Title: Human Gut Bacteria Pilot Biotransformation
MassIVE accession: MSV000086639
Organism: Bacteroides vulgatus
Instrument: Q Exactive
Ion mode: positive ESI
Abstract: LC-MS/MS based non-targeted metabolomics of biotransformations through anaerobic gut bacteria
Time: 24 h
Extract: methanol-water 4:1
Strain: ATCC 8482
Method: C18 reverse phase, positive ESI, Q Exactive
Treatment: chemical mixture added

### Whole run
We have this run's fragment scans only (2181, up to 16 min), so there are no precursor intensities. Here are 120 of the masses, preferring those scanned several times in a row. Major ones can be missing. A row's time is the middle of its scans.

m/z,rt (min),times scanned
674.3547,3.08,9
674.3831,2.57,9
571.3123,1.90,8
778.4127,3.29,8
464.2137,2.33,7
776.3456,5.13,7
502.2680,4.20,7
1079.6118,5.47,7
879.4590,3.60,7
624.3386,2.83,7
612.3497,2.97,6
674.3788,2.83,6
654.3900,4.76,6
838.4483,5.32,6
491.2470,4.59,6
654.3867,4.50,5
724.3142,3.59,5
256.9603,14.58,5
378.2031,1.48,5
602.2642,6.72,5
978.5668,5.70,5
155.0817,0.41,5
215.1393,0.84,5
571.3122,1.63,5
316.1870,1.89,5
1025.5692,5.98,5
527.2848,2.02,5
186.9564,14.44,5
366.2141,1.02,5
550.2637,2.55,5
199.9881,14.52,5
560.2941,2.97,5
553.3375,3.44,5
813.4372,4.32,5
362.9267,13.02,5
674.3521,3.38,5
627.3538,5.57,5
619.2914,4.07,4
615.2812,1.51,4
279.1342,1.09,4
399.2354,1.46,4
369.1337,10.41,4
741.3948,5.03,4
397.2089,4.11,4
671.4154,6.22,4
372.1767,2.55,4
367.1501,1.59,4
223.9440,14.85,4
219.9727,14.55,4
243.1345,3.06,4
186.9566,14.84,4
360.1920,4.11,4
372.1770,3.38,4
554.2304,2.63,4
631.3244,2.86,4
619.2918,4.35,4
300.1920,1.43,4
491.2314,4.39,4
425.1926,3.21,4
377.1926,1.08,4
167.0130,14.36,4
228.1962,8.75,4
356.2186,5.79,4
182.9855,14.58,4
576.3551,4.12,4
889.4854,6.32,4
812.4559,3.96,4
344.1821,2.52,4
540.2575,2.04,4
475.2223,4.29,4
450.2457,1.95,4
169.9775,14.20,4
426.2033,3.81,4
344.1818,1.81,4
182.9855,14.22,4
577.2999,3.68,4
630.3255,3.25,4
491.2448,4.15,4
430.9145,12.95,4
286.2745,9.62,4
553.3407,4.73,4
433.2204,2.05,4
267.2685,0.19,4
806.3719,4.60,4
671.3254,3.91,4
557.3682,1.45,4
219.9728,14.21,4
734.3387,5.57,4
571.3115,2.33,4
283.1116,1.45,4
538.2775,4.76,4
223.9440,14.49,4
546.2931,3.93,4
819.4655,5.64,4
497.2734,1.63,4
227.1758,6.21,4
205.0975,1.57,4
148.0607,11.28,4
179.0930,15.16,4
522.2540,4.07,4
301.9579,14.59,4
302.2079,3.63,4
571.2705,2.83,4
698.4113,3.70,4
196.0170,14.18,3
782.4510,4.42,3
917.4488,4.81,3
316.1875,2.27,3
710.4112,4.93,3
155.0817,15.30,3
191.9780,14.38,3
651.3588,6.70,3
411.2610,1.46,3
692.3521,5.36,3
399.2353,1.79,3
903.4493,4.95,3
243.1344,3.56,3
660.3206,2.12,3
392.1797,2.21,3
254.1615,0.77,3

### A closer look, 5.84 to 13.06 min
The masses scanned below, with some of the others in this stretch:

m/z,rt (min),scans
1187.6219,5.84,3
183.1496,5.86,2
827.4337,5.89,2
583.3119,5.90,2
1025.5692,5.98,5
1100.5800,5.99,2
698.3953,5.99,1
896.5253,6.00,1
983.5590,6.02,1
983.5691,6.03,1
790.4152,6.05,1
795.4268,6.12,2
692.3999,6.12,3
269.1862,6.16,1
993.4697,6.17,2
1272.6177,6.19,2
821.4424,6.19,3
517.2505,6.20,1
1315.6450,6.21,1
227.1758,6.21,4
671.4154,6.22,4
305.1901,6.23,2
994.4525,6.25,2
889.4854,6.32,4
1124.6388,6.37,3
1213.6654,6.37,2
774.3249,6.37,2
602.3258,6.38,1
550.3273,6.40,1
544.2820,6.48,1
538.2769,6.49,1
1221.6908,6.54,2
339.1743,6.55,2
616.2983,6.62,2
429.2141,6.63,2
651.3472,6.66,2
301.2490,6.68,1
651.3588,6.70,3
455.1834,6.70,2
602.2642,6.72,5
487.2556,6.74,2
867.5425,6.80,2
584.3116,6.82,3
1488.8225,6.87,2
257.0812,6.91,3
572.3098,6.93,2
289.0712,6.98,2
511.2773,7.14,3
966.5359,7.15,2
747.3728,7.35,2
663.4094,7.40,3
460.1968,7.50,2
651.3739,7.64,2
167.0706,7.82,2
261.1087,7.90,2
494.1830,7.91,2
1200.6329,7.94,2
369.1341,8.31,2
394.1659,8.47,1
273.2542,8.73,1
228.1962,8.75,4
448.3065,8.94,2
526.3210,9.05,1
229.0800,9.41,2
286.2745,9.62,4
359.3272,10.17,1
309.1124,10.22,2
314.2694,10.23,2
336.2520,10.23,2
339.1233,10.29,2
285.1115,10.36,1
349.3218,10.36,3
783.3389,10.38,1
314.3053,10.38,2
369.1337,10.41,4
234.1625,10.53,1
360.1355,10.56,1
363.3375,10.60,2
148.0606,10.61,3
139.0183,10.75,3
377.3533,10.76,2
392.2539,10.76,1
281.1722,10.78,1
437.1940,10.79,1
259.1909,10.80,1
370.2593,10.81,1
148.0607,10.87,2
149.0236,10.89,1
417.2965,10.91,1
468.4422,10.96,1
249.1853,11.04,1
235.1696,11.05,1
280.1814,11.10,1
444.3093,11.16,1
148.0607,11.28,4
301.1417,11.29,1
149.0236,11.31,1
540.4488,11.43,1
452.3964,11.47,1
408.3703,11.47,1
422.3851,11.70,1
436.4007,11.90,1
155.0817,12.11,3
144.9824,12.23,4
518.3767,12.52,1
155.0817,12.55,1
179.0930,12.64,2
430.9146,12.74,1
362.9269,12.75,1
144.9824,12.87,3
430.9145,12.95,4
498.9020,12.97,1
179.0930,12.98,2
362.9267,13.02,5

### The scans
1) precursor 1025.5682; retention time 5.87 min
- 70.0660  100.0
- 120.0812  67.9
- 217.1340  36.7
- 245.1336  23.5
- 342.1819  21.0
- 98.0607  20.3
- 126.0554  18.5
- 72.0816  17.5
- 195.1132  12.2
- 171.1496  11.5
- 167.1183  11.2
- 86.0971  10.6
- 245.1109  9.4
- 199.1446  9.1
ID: Tentative composition C50H77N10O13+. Estimated probability 0.75.
Fragment ions: 70.0660 = C4H8N+; 72.0816 = C4H10N+; 86.0971 = C5H12N+; 98.0607 = C5H8NO+; 120.0812 = C8H10N+; 126.0554 = C6H8NO2+; 167.1183 = C9H15N2O+; 171.1496 = C9H19N2O+; 195.1132 = C10H15N2O2+; 199.1446 = C10H19N2O2+; 217.1340 = C13H17N2O+; 245.1336 = C19H17+; 342.1819 = C19H24N3O3+

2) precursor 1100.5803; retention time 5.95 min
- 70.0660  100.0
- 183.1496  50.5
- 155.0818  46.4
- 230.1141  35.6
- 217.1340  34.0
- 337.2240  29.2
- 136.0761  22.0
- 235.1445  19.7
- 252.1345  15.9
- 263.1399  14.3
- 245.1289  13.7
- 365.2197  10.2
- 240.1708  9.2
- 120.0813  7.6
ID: Tentatively CCC(C)C(NC(=O)C1CCCN1C(=O)CNC(=O)C1CCCN1C(=O)C(Cc1ccccc1)NC(=O)C1CCCN1C(=O)C(Cc1ccc(O)cc1)NC(=O)C(N)C(C)C)C(=O)N1CCCC1C(=O)NC(CC(N)=O)C(=O)O or a related isomer (C55H77N11O13, [M+H]+). Estimated probability 0.56.
Fragment ions: 70.0660 = C4H8N+; 120.0813 = C8H10N+; 136.0761 = C8H10NO+; 155.0818 = C7H11N2O2+; 183.1496 = C10H19N2O+; 217.1340 = C13H17N2O+; 230.1141 = C9H16N3O4+; 235.1445 = C13H19N2O2+; 240.1708 = C12H22N3O2+; 245.1289 = C14H17N2O2+; 252.1345 = C12H18N3O3+; 263.1399 = C14H19N2O3+

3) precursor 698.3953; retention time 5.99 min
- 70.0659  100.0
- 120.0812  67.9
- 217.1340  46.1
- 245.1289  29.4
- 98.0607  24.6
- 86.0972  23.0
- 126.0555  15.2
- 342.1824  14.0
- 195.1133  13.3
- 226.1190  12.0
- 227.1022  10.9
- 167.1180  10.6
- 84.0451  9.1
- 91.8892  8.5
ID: Low-mass fragments fit 167.1180 C9H15N2O+, 126.0555 C6H8NO2+, 120.0812 C8H10N+, 98.0607 C5H8NO+, 86.0972 C5H12N+, 84.0451 C4H6NO+. Commonly read as 120.0812 (phenylalanine immonium), 86.0972 (leucine or isoleucine immonium), though other structures fit.

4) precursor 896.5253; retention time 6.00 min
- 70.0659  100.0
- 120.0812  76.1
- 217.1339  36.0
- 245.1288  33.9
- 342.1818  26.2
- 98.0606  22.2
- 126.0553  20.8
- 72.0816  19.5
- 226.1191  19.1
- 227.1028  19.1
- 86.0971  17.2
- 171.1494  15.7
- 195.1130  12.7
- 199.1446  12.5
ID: Tentative composition C45H70N9O10+. Estimated probability 0.76. Likely class: Carboxylic acids and derivatives.
Fragment ions: 70.0659 = C4H8N+; 72.0816 = C4H10N+; 86.0971 = C5H12N+; 98.0606 = C5H8NO+; 120.0812 = C8H10N+; 126.0553 = C6H8NO2+; 171.1494 = C9H19N2O+; 195.1130 = C10H15N2O2+; 199.1446 = C10H19N2O2+; 217.1339 = C13H17N2O+; 226.1191 = C10H16N3O3+; 227.1028 = C10H15N2O4+; 245.1288 = C14H17N2O2+; 342.1818 = C19H24N3O3+

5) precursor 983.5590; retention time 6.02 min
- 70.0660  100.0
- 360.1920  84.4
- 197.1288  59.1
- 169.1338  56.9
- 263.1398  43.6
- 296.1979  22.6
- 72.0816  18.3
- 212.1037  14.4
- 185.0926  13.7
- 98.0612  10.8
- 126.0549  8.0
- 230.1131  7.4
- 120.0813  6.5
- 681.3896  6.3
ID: C48H75N10O12+; most likely C48H74N10O12 as [M+H]+. No structure assigned. Estimated probability 0.70.
Fragment ions: 70.0660 = C4H8N+; 72.0816 = C4H10N+; 98.0612 = C5H8NO+; 120.0813 = C8H10N+; 126.0549 = C6H8NO2+; 169.1338 = C9H17N2O+; 185.0926 = C8H13N2O3+; 197.1288 = C10H17N2O2+; 212.1037 = C9H14N3O3+; 263.1398 = C14H19N2O3+; 296.1979 = C15H26N3O3+; 360.1920 = C19H26N3O4+

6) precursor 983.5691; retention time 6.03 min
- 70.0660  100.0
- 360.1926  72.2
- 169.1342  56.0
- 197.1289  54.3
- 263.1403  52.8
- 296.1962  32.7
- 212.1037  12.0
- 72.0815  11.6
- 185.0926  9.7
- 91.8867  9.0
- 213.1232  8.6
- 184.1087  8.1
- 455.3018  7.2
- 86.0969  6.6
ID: Low-mass fragments fit 169.1342 C9H17N2O+, 86.0969 C5H12N+, 72.0815 C4H10N+.

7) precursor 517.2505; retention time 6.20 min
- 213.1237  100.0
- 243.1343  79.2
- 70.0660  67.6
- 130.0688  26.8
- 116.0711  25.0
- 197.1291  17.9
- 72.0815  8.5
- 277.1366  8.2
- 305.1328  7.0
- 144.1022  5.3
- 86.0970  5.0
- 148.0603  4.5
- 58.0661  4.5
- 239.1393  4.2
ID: Low-mass fragments fit 144.1022 C7H14NO2+, 116.0711 C5H10NO2+, 86.0970 C5H12N+, 72.0815 C4H10N+.

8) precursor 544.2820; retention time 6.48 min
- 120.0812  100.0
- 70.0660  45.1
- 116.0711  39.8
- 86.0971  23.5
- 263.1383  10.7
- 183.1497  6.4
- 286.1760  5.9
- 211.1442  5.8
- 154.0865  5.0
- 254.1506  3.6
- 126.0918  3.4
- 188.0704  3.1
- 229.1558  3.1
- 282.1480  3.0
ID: Low-mass fragments fit 120.0812 C8H10N+, 116.0711 C5H10NO2+, 86.0971 C5H12N+. Commonly read as 120.0812 (phenylalanine immonium), 86.0971 (leucine or isoleucine immonium), though other structures fit.

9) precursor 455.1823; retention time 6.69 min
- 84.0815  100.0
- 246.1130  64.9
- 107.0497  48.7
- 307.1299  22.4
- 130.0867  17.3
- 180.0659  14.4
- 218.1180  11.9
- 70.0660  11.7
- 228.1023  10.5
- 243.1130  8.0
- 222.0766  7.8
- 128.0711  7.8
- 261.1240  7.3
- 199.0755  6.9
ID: Formula candidates: C24H27N2O7+ 0.73. If right, neutral C24H26N2O7, [M+H]+. If C24H27N2O7+: assigned ions: 307.1299 C15H19N2O5+, 261.1240 C14H17N2O3+, 246.1130 C14H16NO3+, 243.1130 C14H15N2O2+, 228.1023 C14H14NO2+, 222.0766 C11H12NO4+, 218.1180 C13H16NO2+, 199.0755 C13H11O2+, 180.0659 C9H10NO3+, 130.0867 C6H12NO2+, 128.0711 C6H10NO2+, 107.0497 C7H7O+, 84.0815 C5H10N+, 70.0660 C4H8N+.

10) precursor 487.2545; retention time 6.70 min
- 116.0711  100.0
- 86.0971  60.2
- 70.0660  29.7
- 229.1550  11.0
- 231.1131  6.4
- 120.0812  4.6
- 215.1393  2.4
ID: Tentative composition C25H35N4O6+. Estimated probability 0.66.
Ranked candidates for C25H34N4O6 [M+H]+: CC(C)CC(NC(=O)C(Cc1ccccc1)NC(=O)C1CCC(=O)N1)C(=O)N1CCCC1C(=O)O (in silico): 0.14; none of these: 0.86
Fragment ions: 70.0660 = C4H8N+; 86.0971 = C5H12N+; 116.0711 = C5H10NO2+; 120.0812 = C8H10N+; 229.1550 = C11H21N2O3+; 231.1131 = C13H15N2O2+

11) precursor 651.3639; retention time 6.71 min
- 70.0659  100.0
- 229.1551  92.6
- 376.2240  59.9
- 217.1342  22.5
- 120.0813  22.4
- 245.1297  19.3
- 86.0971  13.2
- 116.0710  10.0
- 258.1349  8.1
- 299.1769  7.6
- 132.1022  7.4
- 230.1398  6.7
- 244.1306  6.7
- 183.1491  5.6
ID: Low-mass fragments fit 132.1022 C6H14NO2+, 120.0813 C8H10N+, 116.0710 C5H10NO2+, 86.0971 C5H12N+. Commonly read as 120.0813 (phenylalanine immonium), though other structures fit.

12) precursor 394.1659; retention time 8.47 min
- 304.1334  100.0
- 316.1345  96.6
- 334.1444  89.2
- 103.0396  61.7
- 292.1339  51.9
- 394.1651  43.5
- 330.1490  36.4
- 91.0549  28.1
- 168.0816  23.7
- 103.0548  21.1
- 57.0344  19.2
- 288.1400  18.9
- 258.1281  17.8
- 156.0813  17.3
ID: C23H24NO5+; most likely C23H23NO5 as [M+H]+. No structure assigned. Estimated probability 0.75.
Fragment ions: 57.0344 = C3H5O+; 91.0549 = C7H7+; 103.0396 = C4H7O3+; 103.0548 = C8H7+; 156.0813 = C11H10N+; 168.0816 = C12H10N+; 258.1281 = C19H16N+; 288.1400 = C20H18NO+; 292.1339 = C19H18NO2+; 304.1334 = C20H18NO2+ (loss of C3H6O3); 316.1345 = C21H18NO2+ (loss of C2H6O3); 330.1490 = C22H20NO2+ (loss of CH2O2 + H2O); 334.1444 = C21H20NO3+ (loss of C2H4O2); 394.1651 = C23H24NO5+ (precursor)

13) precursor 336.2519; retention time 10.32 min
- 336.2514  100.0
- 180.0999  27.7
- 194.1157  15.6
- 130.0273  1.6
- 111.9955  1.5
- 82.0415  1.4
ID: C18H35NNaO3+; most likely C18H35NO3 as [M+Na]+. No structure assigned. Estimated probability 0.71.
Ranked candidates for C18H35NO3 [M+Na]+: N-palmitoylglycine, CCCCCCCCCCCCCCCC(=O)NCC(=O)O: 0.10; none of these: 0.90
Fragment ions: 180.0999 = C8H15NNaO2+; 194.1157 = C9H17NNaO2+; 336.2514 = C18H35NNaO3+ (precursor)

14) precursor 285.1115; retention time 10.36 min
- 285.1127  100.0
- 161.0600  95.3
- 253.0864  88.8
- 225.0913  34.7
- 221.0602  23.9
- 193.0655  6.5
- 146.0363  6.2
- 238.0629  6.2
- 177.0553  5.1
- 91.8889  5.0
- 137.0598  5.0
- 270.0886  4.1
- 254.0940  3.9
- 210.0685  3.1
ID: Tentatively guaiacyl chalcone, COc1cc(C=CC(O)c2ccc(O)c(OC)c2)ccc1O (C17H18O5, [M+H-H2O]+). Estimated probability 0.54.
Ranked candidates: guaiacyl chalcone, COc1cc(C=CC(O)c2ccc(O)c(OC)c2)ccc1O as [M+H-H2O]+: 0.54; COc1cc(C=C=Cc2ccc(O)c(OC)c2)ccc1O as [M+H]+: 0.04; none of these: 0.42
Fragment ions: 137.0598 = C8H9O2+; 161.0600 = C10H9O2+; 177.0553 = C10H9O3+; 193.0655 = C14H9O+ (loss of C3H8O3); 221.0602 = C15H9O2+; 225.0913 = C15H13O2+ (loss of C2H4O2); 253.0864 = C16H13O3+ (loss of CH4O); 285.1127 = C17H17O4+ (precursor)

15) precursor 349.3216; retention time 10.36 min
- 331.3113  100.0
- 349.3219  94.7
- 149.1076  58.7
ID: C22H41N2O+; most likely C22H40N2O as [M+H]+. No structure assigned. Estimated probability 0.87.
Fragment ions: 149.1076 = C9H13N2+; 331.3113 = C22H39N2+ (loss of H2O); 349.3219 = C22H41N2O+ (precursor)

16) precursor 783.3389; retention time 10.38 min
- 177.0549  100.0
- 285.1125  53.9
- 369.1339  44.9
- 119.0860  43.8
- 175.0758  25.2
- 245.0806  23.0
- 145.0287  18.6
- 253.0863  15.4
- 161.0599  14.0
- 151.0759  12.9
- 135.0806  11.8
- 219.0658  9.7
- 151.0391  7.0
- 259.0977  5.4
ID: Low-mass fragments fit 151.0759 C9H11O2+, 135.0806 C9H11O+, 119.0860 C9H11+.

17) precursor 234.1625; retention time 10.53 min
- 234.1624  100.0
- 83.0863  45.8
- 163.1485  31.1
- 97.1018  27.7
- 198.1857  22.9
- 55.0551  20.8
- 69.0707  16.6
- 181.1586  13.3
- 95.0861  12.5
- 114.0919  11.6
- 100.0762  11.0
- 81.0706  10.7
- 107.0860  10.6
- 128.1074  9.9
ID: Tentatively 12-chlorododecanamide, NC(=O)CCCCCCCCCCCCl or a related isomer (C12H24ClNO, [M+H]+). Estimated probability 0.64.
Fragment ions: 55.0551 = C4H7+; 69.0707 = C5H9+; 81.0706 = C6H9+; 83.0863 = C6H11+; 95.0861 = C7H11+; 97.1018 = C7H13+; 100.0762 = C5H10NO+; 107.0860 = C8H11+; 114.0919 = C6H12NO+; 128.1074 = C7H14NO+; 198.1857 = C12H24NO+ (loss of HCl); 234.1624 = C12H25ClNO+ (precursor)

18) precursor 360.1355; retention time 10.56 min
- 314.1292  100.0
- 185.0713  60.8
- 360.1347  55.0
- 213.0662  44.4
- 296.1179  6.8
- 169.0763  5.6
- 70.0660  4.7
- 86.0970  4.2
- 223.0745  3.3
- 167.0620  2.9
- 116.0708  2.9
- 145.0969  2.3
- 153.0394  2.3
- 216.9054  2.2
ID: Likely O=C(NC(Cc1ccccc1)C(=O)O)c1nccc2c1[nH]c1ccccc12 (C21H17N3O3, [M+H]+). Estimated probability 0.74. Likely class: Carboxylic acids and derivatives.
Ranked candidates for C21H17N3O3 [M+H]+: O=C(NC(Cc1ccccc1)C(=O)O)c1nccc2c1[nH]c1ccccc12: 0.74; none of these: 0.26
Fragment ions: 70.0660 = C4H8N+; 169.0763 = C11H9N2+; 185.0713 = C11H9N2O+; 213.0662 = C12H9N2O2+; 314.1292 = C20H16N3O+ (loss of CH2O2); 360.1347 = C21H18N3O3+ (precursor)

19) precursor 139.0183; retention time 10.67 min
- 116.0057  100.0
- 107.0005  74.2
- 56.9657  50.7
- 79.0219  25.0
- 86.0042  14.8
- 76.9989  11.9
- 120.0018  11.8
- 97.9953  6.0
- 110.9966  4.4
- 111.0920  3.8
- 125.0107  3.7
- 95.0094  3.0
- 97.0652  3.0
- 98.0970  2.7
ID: Reads as calcium adduct ion (CaC4H7N2O+). This scan alone may not settle the call. Estimated probability 0.91.

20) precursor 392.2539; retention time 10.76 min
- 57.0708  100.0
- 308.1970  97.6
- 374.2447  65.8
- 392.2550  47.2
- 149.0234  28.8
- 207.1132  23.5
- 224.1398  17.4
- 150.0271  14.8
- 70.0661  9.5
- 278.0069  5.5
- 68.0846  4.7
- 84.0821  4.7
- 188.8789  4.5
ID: C21H34N3O4+; most likely C21H33N3O4 as [M+H]+. No structure assigned. Estimated probability 0.74.
Ranked candidates for C21H33N3O4 [M+H]+: CC(C)(C)C(=O)Nc1cc(NC(=O)C(C)(C)C)c(O)c(NC(=O)C(C)(C)C)c1 (in silico): 0.19; none of these: 0.81
Fragment ions: 57.0708 = C4H9+; 70.0661 = C4H8N+; 149.0234 = C8H5O3+; 207.1132 = C11H15N2O2+; 224.1398 = C11H18N3O2+; 308.1970 = C16H26N3O3+ (loss of C5H8O); 374.2447 = C21H32N3O3+ (loss of H2O); 392.2550 = C21H34N3O4+ (precursor)

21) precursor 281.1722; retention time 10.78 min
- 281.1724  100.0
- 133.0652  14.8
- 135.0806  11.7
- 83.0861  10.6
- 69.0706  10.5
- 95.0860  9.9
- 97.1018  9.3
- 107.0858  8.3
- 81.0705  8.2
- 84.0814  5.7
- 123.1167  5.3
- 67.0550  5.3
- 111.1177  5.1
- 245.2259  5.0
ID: Low-mass fragments fit 123.1167 C9H15+, 111.1177 C8H15+, 97.1018 C7H13+, 95.0860 C7H11+, 84.0814 C5H10N+, 83.0861 C6H11+, 81.0705 C6H9+, 69.0706 C5H9+, 67.0550 C5H7+. Commonly read as 84.0814 (lysine or pipecolate immonium), though other structures fit.

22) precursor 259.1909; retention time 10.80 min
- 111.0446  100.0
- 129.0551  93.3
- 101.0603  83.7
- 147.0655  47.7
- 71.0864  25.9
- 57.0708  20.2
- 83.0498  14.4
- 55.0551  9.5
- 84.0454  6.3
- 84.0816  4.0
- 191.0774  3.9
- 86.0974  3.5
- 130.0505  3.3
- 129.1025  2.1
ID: Likely Mono(2-ethylhexyl) adipate, CCCCC(CC)COC(=O)CCCCC(=O)O or a close isomer (C14H26O4, [M+H]+). Estimated probability 0.83. Likely class: Fatty Acyls.
Ranked candidates for C14H26O4 [M+H]+: Mono(2-ethylhexyl) adipate, CCCCC(CC)COC(=O)CCCCC(=O)O: 0.40; Diisobutyl adipate, CC(C)COC(=O)CCCCC(=O)OCC(C)C: 0.04; none of these: 0.56
Fragment ions: 55.0551 = C4H7+; 57.0708 = C4H9+; 71.0864 = C5H11+; 83.0498 = C5H7O+; 101.0603 = C5H9O2+; 111.0446 = C6H7O2+; 129.0551 = C6H9O3+; 147.0655 = C6H11O4+

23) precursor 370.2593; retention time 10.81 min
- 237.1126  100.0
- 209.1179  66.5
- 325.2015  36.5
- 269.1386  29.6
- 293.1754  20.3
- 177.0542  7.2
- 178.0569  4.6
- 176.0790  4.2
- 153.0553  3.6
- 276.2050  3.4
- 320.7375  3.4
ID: Tentative composition C20H36NO5+. Estimated probability 0.60.
Fragment ions: 177.0542 = C10H9O3+; 209.1179 = C12H17O3+; 269.1386 = C14H21O5+; 293.1754 = C17H25O4+; 325.2015 = C18H29O5+ (loss of C2H7N)

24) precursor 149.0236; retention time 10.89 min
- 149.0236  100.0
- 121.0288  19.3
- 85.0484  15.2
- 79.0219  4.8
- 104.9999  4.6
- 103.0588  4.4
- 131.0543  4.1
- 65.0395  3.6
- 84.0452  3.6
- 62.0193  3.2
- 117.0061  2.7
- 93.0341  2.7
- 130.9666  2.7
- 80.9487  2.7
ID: Neutral losses: CO to 121.0288. Low-mass fragments fit 93.0341 C6H5O+.

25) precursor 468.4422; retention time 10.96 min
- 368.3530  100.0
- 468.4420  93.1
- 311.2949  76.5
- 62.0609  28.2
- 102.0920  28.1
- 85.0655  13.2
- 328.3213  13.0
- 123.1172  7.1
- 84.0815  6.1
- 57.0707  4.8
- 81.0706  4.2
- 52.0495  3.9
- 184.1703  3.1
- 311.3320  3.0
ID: Likely CCCCCCCCCCCCCCCCCC(=O)OCCN1C(C)(C)CC(O)CC1(C)C or a close isomer (C29H57NO3, [M+H]+). Estimated probability 0.72. Likely class: Fatty Acyls.
Fragment ions: 57.0707 = C4H9+; 62.0609 = C2H8NO+; 81.0706 = C6H9+; 84.0815 = C5H10N+; 85.0655 = C5H9O+; 102.0920 = C5H12NO+; 123.1172 = C9H15+; 311.2949 = C20H39O2+; 328.3213 = C20H42NO2+; 368.3530 = C23H46NO2+; 468.4420 = C29H58NO3+ (precursor)

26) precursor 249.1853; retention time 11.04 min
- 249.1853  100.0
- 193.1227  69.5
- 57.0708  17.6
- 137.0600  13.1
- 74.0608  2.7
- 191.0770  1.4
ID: Likely 3',5'-Bis(tert-butyl)-4'-hydroxyacetophenone, CC(=O)c1cc(C(C)(C)C)c(O)c(C(C)(C)C)c1 (C16H24O2, [M+H]+). Estimated probability 0.76.
Ranked candidates for C16H24O2 [M+H]+: 3',5'-Bis(tert-butyl)-4'-hydroxyacetophenone, CC(=O)c1cc(C(C)(C)C)c(O)c(C(C)(C)C)c1: 0.76; 1-(3,5-ditert-butyl-2-hydroxyphenyl)ethanone, CC(=O)c1cc(C(C)(C)C)cc(C(C)(C)C)c1O: 0.03; 7-tert-butyl-2,2,8-trimethyl-3,4-dihydrochromen-6-ol, Cc1c2c(cc(O)c1C(C)(C)C)CCC(C)(C)O2: 0.03; none of these: 0.18
Fragment ions: 57.0708 = C4H9+; 137.0600 = C8H9O2+; 193.1227 = C12H17O2+ (loss of C4H8); 249.1853 = C16H25O2+ (precursor)

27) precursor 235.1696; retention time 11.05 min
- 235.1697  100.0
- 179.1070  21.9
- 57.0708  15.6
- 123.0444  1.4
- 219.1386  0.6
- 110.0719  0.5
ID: Likely 3,5-Ditert-butyl-4-hydroxybenzaldehyde, CC(C)(C)c1cc(C=O)cc(C(C)(C)C)c1O (C15H22O2, [M+H]+). Estimated probability 0.88.
Ranked candidates for C15H22O2 [M+H]+: 3,5-Ditert-butyl-4-hydroxybenzaldehyde, CC(C)(C)c1cc(C=O)cc(C(C)(C)C)c1O: 0.88; 3,5-Di-tert-butylsalicylaldehyde, CC(C)(C)c1cc(C=O)c(O)c(C(C)(C)C)c1: 0.06; none of these: 0.06
Fragment ions: 57.0708 = C4H9+; 123.0444 = C7H7O2+; 179.1070 = C11H15O2+ (loss of C4H8); 235.1697 = C15H23O2+ (precursor)

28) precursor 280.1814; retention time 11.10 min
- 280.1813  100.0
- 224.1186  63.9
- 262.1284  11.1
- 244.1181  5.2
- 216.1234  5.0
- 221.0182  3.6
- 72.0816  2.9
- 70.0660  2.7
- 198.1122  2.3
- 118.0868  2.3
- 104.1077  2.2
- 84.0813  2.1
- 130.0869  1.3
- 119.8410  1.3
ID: Tentative composition C18H22N3+. Estimated probability 0.67.
Fragment ions: 70.0660 = C4H8N+; 72.0816 = C4H10N+; 224.1186 = C14H14N3+ (loss of C4H8); 280.1813 = C18H22N3+ (precursor)

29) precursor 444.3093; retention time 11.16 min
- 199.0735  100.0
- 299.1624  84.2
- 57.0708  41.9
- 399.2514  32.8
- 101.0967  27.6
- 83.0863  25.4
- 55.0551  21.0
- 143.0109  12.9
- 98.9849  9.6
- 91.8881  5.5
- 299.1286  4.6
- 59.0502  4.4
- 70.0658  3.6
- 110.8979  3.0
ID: C20H47NO7P+; most likely C20H43O7P as [M+NH4]+. No structure assigned. Estimated probability 0.88. Likely class: Organic phosphoric acids and derivatives.
Fragment ions: 55.0551 = C4H7+; 57.0708 = C4H9+; 59.0502 = C3H7O+; 83.0863 = C6H11+; 98.9849 = H4O4P+; 101.0967 = C6H13O+; 143.0109 = C2H8O5P+; 199.0735 = C6H16O5P+; 299.1624 = C12H28O6P+; 399.2514 = C18H40O7P+ (loss of C2H7N)

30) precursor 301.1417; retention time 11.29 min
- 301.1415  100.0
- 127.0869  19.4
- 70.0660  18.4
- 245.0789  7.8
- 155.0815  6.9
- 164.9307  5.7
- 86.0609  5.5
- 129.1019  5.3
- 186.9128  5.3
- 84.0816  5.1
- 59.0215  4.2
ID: Tentative composition C14H17N6O2+. This scan alone may not settle the call. Estimated probability 0.73.
Ranked candidates for C14H16N6O2 [M+H]+: CC1(C)NC(=O)N(CCn2nnc(-c3ccccc3)n2)C1=O: 0.13; none of these: 0.87
Fragment ions: 70.0660 = C4H8N+; 84.0816 = C5H10N+; 86.0609 = C4H8NO+; 127.0869 = C6H11N2O+; 129.1019 = C6H13N2O+; 155.0815 = C7H11N2O2+; 245.0789 = C10H9N6O2+ (loss of C4H8); 301.1415 = C14H17N6O2+ (precursor)

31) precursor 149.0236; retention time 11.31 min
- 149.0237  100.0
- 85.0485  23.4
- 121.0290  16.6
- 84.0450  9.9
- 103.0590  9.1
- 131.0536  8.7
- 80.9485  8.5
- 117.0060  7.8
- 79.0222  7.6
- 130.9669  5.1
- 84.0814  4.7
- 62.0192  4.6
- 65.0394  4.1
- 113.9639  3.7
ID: Neutral losses: CO to 121.0290. Low-mass fragments fit 84.0450 C4H6NO+. Commonly read as 84.0450 (glutamate or glutamine fragment), though other structures fit.

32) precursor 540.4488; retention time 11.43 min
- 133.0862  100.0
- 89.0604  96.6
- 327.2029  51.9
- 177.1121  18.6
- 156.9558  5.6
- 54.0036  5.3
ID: Tentatively CCCCCCCCCCCCCCOCCOCCOCCOCCOCCOCCOCCO or a related isomer (C28H58O8, [M+NH4]+). Estimated probability 0.61. Likely class: Organooxygen compounds.
Fragment ions: 327.2029 = C14H31O8+

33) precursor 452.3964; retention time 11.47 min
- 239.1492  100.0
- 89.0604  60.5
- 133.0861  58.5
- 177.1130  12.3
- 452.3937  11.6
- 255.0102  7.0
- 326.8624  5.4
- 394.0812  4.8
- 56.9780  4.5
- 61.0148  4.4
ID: Likely CCCCCCCCCCCCCCOCCOCCOCCOCCOCCO or a close isomer (C24H50O6, [M+NH4]+). Estimated probability 0.73. Likely class: Organooxygen compounds.
Fragment ions: 239.1492 = C10H23O6+; 452.3937 = C24H54NO6+ (precursor)

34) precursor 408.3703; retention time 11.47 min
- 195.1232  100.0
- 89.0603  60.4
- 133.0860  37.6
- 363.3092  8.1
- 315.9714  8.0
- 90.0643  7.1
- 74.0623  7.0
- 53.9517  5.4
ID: C22H50NO5+; most likely C22H46O5 as [M+NH4]+. No structure assigned. Estimated probability 0.83. Likely class: Organooxygen compounds.
Ranked candidates for C22H46O5 [M+NH4]+: 2-[2-[2-(2-tetradecoxyethoxy)ethoxy]ethoxy]ethanol, CCCCCCCCCCCCCCOCCOCCOCCOCCO: 0.30; CCCCCCCCCCCCC(C)OCCOCCOCCOCCO (in silico): 0.03; none of these: 0.67
Fragment ions: 195.1232 = C8H19O5+

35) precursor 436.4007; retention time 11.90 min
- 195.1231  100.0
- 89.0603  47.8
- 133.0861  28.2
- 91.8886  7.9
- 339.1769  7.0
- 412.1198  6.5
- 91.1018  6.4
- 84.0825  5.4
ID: Tentatively 2-[2-[2-(2-hexadecoxyethoxy)ethoxy]ethoxy]ethanol, CCCCCCCCCCCCCCCCOCCOCCOCCOCCO or a related isomer (C24H50O5, [M+NH4]+). Estimated probability 0.51. Likely class: Organooxygen compounds.
Fragment ions: 195.1231 = C8H19O5+

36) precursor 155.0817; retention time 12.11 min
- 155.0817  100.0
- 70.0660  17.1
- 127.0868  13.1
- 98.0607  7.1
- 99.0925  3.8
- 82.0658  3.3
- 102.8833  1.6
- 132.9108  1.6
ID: Likely Cyclo-prolylglycine, O=C1NCC(=O)N2CCCC12 or a close isomer (C7H10N2O2, [M+H]+). Estimated probability 0.75. Likely class: Carboxylic acids and derivatives.
Ranked candidates for C7H10N2O2 [M+H]+: Cyclo-prolylglycine, O=C1NCC(=O)N2CCCC12: 0.46; none of these: 0.54
Fragment ions: 70.0660 = C4H8N+ (loss of C3H3NO2); 82.0658 = C5H8N+ (loss of C2H3NO2); 98.0607 = C5H8NO+ (loss of C2H3NO); 99.0925 = C5H11N2+ (loss of C2O2); 127.0868 = C6H11N2O+ (loss of CO); 155.0817 = C7H11N2O2+ (precursor)

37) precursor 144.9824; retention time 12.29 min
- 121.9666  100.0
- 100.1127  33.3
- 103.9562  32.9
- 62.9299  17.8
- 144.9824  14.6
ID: Likely inorganic or metal-containing ion. Estimated probability 0.80.

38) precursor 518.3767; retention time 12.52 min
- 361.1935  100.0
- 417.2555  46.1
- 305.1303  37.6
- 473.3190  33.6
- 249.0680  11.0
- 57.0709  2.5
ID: Neutral losses: C2H7N to 473.3190. Formula candidates: C31H53NO3P+ 0.22.

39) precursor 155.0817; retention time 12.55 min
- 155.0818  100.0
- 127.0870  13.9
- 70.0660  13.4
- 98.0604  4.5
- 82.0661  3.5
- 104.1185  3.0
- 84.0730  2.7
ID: Likely Cyclo-prolylglycine, O=C1NCC(=O)N2CCCC12 or a close isomer (C7H10N2O2, [M+H]+). Estimated probability 0.73. Likely class: Carboxylic acids and derivatives.
Ranked candidates for C7H10N2O2 [M+H]+: Cyclo-prolylglycine, O=C1NCC(=O)N2CCCC12: 0.45; none of these: 0.55
Fragment ions: 70.0660 = C4H8N+ (loss of C3H3NO2); 82.0661 = C5H8N+ (loss of C2H3NO2); 98.0604 = C5H8NO+ (loss of C2H3NO); 127.0870 = C6H11N2O+ (loss of CO); 155.0818 = C7H11N2O2+ (precursor)

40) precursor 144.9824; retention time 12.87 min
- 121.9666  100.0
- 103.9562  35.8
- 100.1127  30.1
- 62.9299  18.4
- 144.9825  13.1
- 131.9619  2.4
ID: Likely inorganic or metal-containing ion. Estimated probability 0.80.

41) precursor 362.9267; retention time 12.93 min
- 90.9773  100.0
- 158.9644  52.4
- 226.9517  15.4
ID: Likely salt cluster ion. Estimated probability 0.94.

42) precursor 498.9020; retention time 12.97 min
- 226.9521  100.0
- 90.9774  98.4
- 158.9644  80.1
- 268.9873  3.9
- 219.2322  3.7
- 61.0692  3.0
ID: Likely salt cluster ion. Estimated probability 0.96.

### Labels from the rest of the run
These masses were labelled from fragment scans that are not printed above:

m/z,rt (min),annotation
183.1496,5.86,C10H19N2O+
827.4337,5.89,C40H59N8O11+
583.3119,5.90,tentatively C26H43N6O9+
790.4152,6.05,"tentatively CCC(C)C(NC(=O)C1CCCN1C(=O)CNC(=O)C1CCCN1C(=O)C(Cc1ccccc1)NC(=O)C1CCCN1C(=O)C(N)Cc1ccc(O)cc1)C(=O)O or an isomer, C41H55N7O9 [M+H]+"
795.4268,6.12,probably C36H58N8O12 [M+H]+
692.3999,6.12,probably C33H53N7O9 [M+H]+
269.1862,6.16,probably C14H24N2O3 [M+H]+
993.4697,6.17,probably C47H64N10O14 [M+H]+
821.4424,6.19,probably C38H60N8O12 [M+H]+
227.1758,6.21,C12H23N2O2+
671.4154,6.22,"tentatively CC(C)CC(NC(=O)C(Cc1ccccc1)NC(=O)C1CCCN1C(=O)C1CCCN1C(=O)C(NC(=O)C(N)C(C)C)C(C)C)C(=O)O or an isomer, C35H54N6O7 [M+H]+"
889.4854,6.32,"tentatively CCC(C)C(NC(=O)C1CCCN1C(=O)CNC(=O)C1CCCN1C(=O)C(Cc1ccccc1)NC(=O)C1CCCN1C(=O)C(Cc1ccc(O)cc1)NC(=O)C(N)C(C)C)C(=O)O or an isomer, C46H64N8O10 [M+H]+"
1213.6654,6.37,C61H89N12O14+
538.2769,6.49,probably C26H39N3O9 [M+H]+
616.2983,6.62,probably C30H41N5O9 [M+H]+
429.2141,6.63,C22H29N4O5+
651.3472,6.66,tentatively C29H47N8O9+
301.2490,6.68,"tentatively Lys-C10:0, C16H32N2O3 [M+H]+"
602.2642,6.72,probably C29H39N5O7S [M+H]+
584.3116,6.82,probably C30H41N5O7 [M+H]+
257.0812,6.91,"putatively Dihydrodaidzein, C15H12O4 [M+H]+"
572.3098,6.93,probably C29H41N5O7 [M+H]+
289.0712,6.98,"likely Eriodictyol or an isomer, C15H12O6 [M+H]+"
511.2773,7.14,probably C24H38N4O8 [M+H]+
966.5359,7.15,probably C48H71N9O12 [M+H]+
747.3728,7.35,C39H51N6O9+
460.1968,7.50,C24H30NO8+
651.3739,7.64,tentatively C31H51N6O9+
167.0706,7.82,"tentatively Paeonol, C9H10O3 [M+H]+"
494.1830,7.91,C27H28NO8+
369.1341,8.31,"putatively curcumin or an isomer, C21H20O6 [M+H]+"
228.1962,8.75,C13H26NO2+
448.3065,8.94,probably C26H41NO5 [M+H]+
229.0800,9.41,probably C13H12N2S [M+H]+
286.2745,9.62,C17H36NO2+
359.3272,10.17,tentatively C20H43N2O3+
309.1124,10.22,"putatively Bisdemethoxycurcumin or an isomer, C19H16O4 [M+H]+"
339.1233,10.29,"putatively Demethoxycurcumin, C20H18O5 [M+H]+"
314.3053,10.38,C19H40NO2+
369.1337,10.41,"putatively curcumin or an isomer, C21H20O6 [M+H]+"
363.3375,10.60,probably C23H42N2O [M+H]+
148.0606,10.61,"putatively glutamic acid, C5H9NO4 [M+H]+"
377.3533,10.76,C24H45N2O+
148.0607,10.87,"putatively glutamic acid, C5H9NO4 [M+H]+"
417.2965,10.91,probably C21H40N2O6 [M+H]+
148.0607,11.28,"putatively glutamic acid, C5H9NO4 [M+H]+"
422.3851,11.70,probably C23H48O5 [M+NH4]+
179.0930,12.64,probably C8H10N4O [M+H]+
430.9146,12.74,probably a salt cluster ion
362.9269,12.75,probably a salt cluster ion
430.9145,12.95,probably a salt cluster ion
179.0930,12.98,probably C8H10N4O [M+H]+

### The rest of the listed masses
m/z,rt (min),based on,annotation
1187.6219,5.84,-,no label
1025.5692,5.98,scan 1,tentatively C50H77N10O13+
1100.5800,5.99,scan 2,"tentatively CCC(C)C(NC(=O)C1CCCN1C(=O)CNC(=O)C1CCCN1C(=O)C(Cc1ccccc1)NC(=O)C1CCCN1C(=O)C(Cc1ccc(O)cc1)NC(=O)C(N)C(C)C)C(=O)N1CCCC1C(=O)NC(CC(N)=O)C(=O)O or an isomer, C55H77N11O13 [M+H]+"
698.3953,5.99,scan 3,no label
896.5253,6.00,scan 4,tentatively C45H70N9O10+
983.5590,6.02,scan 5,probably C48H74N10O12 [M+H]+
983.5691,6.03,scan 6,no label
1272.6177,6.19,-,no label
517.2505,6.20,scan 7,no label
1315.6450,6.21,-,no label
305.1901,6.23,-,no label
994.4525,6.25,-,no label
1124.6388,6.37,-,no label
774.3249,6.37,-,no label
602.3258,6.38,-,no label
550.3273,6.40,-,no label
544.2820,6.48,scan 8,no label
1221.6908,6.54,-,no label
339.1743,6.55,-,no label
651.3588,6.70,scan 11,no label
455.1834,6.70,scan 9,no label
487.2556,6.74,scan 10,tentatively C25H35N4O6+
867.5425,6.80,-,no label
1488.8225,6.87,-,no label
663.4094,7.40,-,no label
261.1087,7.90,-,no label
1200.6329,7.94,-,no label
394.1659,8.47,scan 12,probably C23H23NO5 [M+H]+
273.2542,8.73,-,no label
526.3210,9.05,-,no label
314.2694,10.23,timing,probably [M+H]+ of the molecule that gives 336.2520 (C18H35NO3)
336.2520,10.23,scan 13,probably C18H35NO3 [M+Na]+
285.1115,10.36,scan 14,"tentatively guaiacyl chalcone, C17H18O5 [M+H-H2O]+"
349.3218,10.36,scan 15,probably C22H40N2O [M+H]+
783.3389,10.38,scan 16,no label
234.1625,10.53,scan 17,"tentatively 12-chlorododecanamide or an isomer, C12H24ClNO [M+H]+"
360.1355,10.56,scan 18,"likely O=C(NC(Cc1ccccc1)C(=O)O)c1nccc2c1[nH]c1ccccc12, C21H17N3O3 [M+H]+"
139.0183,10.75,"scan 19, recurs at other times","probably a calcium adduct ion (perhaps background, or a peak's tail)"
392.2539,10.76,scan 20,probably C21H33N3O4 [M+H]+
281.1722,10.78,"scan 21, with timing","probably [M+Na]+ of the molecule that gives 259.1909 (likely Mono(2-ethylhexyl) adipate or an isomer), usually a lab contaminant"
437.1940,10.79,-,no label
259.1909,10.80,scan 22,"likely Mono(2-ethylhexyl) adipate or an isomer, C14H26O4 [M+H]+, usually a lab contaminant"
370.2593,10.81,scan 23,tentatively C20H36NO5+
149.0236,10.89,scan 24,no label
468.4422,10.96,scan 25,"likely CCCCCCCCCCCCCCCCCC(=O)OCCN1C(C)(C)CC(O)CC1(C)C or an isomer, C29H57NO3 [M+H]+, usually a lab contaminant"
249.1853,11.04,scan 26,"likely 3',5'-Bis(tert-butyl)-4'-hydroxyacetophenone, C16H24O2 [M+H]+, usually a lab contaminant"
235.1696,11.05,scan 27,"likely 3,5-Ditert-butyl-4-hydroxybenzaldehyde, C15H22O2 [M+H]+, usually a lab contaminant"
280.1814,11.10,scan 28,tentatively C18H22N3+
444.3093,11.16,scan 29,probably C20H43O7P [M+NH4]+
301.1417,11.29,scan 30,tentatively C14H17N6O2+
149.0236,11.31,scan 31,no label
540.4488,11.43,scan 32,"tentatively CCCCCCCCCCCCCCOCCOCCOCCOCCOCCOCCOCCO or an isomer, C28H58O8 [M+NH4]+, usually a lab contaminant"
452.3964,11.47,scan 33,"likely CCCCCCCCCCCCCCOCCOCCOCCOCCOCCO or an isomer, C24H50O6 [M+NH4]+, usually a lab contaminant"
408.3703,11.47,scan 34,probably C22H46O5 [M+NH4]+
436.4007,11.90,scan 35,"tentatively 2-[2-[2-(2-hexadecoxyethoxy)ethoxy]ethoxy]ethanol or an isomer, C24H50O5 [M+NH4]+, usually a lab contaminant"
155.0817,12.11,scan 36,"likely Cyclo-prolylglycine or an isomer, C7H10N2O2 [M+H]+"
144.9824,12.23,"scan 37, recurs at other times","probably an inorganic or metal-containing ion (perhaps background, or a peak's tail)"
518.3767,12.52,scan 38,no label
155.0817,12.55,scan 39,"likely Cyclo-prolylglycine or an isomer, C7H10N2O2 [M+H]+"
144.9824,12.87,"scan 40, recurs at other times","probably an inorganic or metal-containing ion (perhaps background, or a peak's tail)"
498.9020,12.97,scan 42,probably a salt cluster ion
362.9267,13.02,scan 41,probably a salt cluster ion

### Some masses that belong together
- At 10.23 min, 2 masses probably come from one molecule, C18H35NO3: 336.2520 [M+Na]+ and 314.2694 [M+H]+.
- At 10.80 min, 2 masses probably come from one molecule, likely Mono(2-ethylhexyl) adipate or an isomer (C14H26O4), usually a lab contaminant: 259.1909 [M+H]+ and 281.1722 [M+Na]+.